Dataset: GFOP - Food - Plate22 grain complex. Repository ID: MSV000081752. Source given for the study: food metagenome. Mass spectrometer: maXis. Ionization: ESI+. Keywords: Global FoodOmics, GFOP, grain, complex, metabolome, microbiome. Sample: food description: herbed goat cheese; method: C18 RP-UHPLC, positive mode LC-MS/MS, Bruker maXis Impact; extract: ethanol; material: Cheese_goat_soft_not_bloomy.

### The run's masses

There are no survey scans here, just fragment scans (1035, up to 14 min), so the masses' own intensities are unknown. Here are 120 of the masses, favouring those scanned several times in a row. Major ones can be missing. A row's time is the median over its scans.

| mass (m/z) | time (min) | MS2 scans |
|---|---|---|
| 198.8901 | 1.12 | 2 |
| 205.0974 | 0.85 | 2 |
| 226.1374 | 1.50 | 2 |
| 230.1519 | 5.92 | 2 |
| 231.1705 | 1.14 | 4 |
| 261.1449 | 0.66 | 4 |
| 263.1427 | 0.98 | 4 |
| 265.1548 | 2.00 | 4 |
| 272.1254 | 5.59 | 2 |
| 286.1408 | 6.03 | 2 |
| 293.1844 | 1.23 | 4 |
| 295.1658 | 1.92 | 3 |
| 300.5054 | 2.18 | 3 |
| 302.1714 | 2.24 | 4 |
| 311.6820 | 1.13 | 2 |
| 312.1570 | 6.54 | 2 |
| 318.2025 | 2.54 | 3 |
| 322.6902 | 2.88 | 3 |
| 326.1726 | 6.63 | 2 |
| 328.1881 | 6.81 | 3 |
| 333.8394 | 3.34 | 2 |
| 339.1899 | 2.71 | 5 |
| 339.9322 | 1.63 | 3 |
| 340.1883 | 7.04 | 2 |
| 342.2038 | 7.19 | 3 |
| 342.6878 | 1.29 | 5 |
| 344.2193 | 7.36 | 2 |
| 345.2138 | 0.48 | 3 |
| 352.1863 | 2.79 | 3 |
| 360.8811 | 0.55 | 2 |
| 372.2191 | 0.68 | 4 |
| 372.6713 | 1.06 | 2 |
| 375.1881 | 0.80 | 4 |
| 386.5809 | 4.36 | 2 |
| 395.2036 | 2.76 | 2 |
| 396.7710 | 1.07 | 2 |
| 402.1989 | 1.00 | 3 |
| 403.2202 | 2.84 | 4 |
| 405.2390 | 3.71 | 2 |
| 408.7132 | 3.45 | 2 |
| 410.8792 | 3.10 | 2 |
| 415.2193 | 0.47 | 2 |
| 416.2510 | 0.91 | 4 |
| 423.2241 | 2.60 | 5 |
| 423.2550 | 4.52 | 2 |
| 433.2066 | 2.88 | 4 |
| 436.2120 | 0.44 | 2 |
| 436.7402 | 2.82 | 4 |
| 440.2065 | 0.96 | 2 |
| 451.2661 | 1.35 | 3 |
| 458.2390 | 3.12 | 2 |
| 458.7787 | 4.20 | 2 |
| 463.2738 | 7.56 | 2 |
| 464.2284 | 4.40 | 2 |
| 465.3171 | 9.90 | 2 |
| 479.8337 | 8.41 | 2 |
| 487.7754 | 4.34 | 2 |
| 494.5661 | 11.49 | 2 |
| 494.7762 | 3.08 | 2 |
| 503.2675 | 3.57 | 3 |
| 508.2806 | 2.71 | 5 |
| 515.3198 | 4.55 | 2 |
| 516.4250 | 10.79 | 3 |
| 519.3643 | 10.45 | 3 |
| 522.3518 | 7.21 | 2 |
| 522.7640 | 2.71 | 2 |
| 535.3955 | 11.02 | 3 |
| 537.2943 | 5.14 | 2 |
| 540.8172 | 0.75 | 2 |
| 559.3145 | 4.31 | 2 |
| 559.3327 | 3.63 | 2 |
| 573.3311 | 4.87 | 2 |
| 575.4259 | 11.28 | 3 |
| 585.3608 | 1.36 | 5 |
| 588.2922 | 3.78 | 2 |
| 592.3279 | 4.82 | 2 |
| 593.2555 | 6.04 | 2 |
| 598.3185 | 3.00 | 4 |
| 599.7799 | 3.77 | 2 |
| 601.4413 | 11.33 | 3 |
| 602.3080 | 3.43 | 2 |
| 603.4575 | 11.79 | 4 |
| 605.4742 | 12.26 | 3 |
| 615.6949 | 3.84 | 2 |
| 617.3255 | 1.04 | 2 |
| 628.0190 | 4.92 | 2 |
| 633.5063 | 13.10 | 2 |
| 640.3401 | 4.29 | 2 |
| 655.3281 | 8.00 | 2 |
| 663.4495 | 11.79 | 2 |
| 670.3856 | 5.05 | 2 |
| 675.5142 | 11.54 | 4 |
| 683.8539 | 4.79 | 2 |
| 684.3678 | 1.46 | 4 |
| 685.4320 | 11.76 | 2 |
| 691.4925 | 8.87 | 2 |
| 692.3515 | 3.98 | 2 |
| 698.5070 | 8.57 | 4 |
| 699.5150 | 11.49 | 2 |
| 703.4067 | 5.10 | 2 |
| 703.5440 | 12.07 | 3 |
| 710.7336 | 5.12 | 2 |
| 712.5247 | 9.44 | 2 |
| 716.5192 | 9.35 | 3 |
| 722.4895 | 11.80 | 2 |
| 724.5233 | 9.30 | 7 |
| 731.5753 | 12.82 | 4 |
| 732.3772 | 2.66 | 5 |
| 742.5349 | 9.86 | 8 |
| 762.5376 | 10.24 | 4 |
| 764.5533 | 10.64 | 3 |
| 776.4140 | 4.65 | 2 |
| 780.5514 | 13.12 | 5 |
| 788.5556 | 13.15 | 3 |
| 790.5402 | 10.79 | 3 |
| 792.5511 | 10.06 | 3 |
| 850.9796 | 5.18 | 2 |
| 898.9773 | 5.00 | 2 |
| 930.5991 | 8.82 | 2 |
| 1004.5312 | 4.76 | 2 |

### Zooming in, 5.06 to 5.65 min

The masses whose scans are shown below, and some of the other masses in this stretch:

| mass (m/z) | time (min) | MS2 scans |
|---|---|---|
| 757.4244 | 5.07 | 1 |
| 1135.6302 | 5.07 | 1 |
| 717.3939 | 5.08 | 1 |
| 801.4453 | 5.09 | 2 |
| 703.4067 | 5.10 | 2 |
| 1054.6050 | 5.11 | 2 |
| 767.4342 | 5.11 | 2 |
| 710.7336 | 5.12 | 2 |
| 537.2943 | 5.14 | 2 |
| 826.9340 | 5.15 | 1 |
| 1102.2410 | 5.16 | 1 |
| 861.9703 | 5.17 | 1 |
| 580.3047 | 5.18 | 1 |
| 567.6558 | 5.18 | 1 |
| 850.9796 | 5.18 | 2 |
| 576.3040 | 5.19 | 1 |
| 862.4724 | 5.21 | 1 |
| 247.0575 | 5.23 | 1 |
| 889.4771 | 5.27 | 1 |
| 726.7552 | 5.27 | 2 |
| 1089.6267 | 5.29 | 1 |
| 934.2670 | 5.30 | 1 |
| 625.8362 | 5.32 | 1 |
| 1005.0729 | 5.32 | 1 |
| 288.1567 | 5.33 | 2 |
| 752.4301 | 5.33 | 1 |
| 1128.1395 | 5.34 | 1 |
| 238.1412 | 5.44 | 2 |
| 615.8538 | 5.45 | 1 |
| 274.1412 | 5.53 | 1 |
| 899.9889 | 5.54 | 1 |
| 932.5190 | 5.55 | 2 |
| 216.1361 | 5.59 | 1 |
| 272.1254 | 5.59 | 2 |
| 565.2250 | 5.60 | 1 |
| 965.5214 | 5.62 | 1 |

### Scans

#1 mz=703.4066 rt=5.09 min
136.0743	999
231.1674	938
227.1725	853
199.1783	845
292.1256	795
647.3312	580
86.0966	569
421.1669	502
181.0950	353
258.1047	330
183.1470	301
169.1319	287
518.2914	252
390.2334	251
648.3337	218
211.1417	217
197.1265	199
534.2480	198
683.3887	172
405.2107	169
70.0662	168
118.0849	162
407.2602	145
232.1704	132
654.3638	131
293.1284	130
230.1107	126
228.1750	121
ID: Low-mass fragments fit 118.0849 C5H12NO2+, 86.0966 C5H12N+, 70.0662 C4H8N+. Possible markers: 86.0966 (leucine or isoleucine immonium), 70.0662 (proline immonium).

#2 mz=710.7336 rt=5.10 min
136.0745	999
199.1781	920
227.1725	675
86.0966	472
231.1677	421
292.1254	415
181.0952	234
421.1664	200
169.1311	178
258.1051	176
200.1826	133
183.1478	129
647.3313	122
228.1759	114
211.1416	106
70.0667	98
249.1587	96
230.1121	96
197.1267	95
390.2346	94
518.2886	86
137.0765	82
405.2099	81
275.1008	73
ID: Low-mass fragments fit 86.0966 C5H12N+, 70.0667 C4H8N+. Possible markers: 86.0966 (leucine or isoleucine immonium).

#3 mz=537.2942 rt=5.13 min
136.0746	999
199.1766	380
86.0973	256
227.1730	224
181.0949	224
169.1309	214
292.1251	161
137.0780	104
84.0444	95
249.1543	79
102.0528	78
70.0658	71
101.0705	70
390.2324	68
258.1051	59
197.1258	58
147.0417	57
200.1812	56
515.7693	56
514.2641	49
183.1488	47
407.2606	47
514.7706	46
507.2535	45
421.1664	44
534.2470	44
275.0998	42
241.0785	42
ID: Low-mass fragments fit 101.0705 C4H9N2O+, 86.0973 C5H12N+, 70.0658 C4H8N+. Possible markers: 86.0973 (leucine or isoleucine immonium).

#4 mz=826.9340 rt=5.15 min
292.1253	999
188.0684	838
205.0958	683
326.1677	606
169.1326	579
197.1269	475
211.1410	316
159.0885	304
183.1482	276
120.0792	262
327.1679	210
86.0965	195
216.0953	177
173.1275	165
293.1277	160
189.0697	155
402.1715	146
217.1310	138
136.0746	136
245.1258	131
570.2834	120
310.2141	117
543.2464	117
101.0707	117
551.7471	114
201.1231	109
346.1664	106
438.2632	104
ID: Low-mass fragments fit 101.0707 C4H9N2O+, 86.0965 C5H12N+. Possible markers: 86.0965 (leucine or isoleucine immonium).

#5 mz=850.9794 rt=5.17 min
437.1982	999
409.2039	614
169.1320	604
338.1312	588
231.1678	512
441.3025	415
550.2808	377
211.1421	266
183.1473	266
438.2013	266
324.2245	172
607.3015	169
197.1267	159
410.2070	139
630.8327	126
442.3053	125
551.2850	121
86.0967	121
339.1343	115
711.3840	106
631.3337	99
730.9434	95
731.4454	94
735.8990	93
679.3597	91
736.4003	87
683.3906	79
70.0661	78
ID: Low-mass fragments fit 86.0967 C5H12N+, 70.0661 C4H8N+.

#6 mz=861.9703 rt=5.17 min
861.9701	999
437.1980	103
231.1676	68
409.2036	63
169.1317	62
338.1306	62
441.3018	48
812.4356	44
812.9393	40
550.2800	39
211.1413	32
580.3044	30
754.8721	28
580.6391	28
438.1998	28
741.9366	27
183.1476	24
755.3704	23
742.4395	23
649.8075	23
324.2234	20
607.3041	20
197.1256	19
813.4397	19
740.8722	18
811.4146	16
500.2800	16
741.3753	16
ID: Not annotated.

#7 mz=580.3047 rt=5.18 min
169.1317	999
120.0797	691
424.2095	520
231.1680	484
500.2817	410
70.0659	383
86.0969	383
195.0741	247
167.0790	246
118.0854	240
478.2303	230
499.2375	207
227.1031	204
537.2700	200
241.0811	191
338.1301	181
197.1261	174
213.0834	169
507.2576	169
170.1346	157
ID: Low-mass fragments fit 118.0854 C5H12NO2+, 86.0969 C5H12N+, 70.0659 C4H8N+. Possible markers: 86.0969 (leucine or isoleucine immonium), 70.0659 (proline immonium).

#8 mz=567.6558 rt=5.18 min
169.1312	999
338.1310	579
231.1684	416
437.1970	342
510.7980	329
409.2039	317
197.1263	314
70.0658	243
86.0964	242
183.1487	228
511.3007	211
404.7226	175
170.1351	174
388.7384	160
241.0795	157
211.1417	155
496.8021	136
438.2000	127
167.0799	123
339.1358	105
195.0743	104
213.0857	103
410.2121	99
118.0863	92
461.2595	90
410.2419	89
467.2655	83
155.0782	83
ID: Low-mass fragments fit 118.0863 C5H12NO2+, 86.0964 C5H12N+, 70.0658 C4H8N+. Possible markers: 86.0964 (leucine or isoleucine immonium), 70.0658 (proline immonium).

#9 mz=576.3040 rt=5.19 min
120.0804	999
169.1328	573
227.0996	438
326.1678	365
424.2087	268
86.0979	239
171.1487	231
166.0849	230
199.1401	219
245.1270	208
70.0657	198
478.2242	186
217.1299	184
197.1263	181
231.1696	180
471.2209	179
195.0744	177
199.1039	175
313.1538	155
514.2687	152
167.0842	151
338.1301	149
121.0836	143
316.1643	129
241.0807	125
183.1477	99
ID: Low-mass fragments fit 86.0979 C5H12N+, 70.0657 C4H8N+. Possible markers: 86.0979 (leucine or isoleucine immonium), 70.0657 (proline immonium).

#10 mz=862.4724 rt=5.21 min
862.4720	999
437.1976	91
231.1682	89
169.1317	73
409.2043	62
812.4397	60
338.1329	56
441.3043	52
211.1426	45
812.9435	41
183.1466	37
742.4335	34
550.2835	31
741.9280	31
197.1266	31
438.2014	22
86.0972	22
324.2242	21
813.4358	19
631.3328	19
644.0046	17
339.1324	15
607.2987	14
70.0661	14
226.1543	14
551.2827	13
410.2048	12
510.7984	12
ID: Low-mass fragments fit 86.0972 C5H12N+, 70.0661 C4H8N+. Possible markers: 86.0972 (leucine or isoleucine immonium), 70.0661 (proline immonium).

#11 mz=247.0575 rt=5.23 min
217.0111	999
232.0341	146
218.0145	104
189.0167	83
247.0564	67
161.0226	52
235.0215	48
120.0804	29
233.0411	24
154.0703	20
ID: Likely Isopimpinellin, COc1c2ccoc2c(OC)c2oc(=O)ccc12 (C13H10O5, [M+H]+). Estimated probability 0.81. Class: Coumarins and derivatives.
Ranked candidates for C13H10O5 [M+H]+: Isopimpinellin, COc1c2ccoc2c(OC)c2oc(=O)ccc12 0.81 | 4,9-dimethoxyfuro[2,3-g]chromen-6-one, COc1c2ccc(=O)oc2c(OC)c2ccoc12 0.03 | none of these 0.16
Peak assignments: 161.0226 C9H5O3+ (C4H6O2 lost)

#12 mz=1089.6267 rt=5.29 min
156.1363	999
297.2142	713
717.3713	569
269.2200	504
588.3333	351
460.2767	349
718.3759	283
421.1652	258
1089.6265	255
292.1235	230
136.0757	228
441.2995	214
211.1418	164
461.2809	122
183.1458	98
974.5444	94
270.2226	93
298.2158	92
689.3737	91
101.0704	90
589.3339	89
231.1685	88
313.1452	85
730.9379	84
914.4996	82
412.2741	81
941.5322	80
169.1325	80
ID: Low-mass fragments fit 101.0704 C4H9N2O+.

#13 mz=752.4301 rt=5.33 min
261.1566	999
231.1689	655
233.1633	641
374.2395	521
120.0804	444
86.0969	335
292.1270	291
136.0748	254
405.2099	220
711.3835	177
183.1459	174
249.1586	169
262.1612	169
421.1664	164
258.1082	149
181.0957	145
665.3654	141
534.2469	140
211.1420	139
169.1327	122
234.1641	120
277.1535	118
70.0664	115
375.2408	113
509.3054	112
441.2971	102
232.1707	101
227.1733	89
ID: Low-mass fragments fit 86.0969 C5H12N+, 70.0664 C4H8N+. Possible markers: 86.0969 (leucine or isoleucine immonium).

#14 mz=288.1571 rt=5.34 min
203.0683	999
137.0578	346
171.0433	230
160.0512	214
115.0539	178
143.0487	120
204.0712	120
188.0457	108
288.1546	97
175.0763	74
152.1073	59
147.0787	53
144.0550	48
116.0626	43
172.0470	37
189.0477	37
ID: Composition C17H22NO3+; not identified further. Estimated probability 1.00. Class: Phenols.
Peak assignments: 115.0539 C9H7+ | 137.0578 C8H9O2+ | 143.0487 C10H7O+ | 147.0787 C10H11O+ | 152.1073 C9H14NO+ | 171.0433 C11H7O2+ | 175.0763 C11H11O2+ | 203.0683 C12H11O3+ (C5H11N lost)

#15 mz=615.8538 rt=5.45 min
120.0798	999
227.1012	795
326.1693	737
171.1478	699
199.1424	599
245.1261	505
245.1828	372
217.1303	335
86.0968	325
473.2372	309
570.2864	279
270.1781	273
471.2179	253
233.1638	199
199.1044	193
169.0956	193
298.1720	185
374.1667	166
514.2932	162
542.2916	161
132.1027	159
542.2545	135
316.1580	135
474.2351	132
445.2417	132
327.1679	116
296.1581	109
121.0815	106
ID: Low-mass fragments fit 86.0968 C5H12N+. Possible markers: 86.0968 (leucine or isoleucine immonium).

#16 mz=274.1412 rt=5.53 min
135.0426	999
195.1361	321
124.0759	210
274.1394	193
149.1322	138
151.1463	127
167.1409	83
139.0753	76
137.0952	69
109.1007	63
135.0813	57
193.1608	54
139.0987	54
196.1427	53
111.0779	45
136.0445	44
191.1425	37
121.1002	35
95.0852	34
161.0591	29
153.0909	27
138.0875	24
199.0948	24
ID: Tentatively Piperamide-C5:1, O=C(C=CCCc1ccc2c(c1)OCO2)N1CCCC1 (C16H19NO3, [M+H]+). Estimated probability 0.63. Class: Benzodioxoles.
Ranked candidates for C16H19NO3 [M+H]+: Piperamide-C5:1, O=C(C=CCCc1ccc2c(c1)OCO2)N1CCCC1 0.63 | none of these 0.37
Peak assignments: 109.1007 C8H13+ | 124.0759 C7H10NO+ | 135.0426 C8H7O2+ | 135.0813 C9H11O+ | 137.0952 C9H13O+ | 139.0753 C8H11O2+ | 149.1322 C11H17+

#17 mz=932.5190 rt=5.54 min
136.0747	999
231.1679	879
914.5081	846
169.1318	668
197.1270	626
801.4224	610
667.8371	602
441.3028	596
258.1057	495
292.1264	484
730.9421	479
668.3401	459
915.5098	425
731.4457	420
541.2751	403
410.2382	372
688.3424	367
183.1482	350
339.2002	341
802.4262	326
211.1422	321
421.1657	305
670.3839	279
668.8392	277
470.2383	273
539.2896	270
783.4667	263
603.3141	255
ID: Neutral losses: H2O to 914.5081.

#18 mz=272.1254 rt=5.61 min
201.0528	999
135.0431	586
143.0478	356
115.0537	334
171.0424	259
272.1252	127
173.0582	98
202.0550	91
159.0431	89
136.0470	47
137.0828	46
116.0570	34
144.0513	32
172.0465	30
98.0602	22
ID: Composition C16H18NO3+; not identified further. Estimated probability 1.00. Class: Benzodioxoles.
Peak assignments: 115.0537 C9H7+ | 135.0431 C8H7O2+ | 143.0478 C10H7O+ | 159.0431 C10H7O2+ | 171.0424 C11H7O2+ | 173.0582 C11H9O2+ (C5H9NO lost) | 201.0528 C12H9O3+ (C4H9N lost) | 272.1252 C16H18NO3+ (precursor)

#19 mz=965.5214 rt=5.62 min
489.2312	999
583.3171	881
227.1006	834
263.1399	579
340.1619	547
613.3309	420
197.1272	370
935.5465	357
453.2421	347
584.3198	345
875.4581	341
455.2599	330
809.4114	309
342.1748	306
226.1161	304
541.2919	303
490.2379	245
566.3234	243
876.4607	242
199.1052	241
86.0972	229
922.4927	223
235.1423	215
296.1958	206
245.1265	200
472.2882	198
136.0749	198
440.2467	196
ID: Low-mass fragments fit 86.0972 C5H12N+. Possible markers: 86.0972 (leucine or isoleucine immonium).

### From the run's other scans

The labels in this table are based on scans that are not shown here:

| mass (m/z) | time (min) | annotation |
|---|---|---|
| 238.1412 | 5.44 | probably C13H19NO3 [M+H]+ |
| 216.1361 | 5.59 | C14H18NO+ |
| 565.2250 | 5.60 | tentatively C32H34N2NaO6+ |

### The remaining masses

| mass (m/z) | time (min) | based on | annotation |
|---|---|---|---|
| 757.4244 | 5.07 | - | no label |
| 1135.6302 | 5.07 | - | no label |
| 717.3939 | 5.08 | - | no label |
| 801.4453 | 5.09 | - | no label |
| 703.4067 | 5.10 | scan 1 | no label |
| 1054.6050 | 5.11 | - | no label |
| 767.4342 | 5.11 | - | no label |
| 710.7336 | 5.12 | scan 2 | no label |
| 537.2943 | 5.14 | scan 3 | no label |
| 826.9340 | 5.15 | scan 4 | no label |
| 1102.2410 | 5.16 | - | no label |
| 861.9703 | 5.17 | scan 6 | no label |
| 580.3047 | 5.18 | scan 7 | no label |
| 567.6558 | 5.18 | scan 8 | no label |
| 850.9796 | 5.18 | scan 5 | no label |
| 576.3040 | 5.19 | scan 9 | no label |
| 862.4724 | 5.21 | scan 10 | no label |
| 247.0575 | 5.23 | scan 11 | likely Isopimpinellin, C13H10O5 [M+H]+ |
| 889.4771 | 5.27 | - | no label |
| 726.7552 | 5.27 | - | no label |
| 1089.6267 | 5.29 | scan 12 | no label |
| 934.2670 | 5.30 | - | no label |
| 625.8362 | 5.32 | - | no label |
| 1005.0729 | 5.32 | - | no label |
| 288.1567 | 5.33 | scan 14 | C17H22NO3+ |
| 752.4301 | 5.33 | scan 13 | no label |
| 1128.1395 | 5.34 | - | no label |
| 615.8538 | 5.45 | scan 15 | no label |
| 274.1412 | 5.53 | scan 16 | tentatively Piperamide-C5:1, C16H19NO3 [M+H]+ |
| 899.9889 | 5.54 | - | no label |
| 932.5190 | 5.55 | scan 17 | no label |
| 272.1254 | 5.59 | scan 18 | C16H18NO3+ |
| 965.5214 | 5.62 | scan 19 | no label |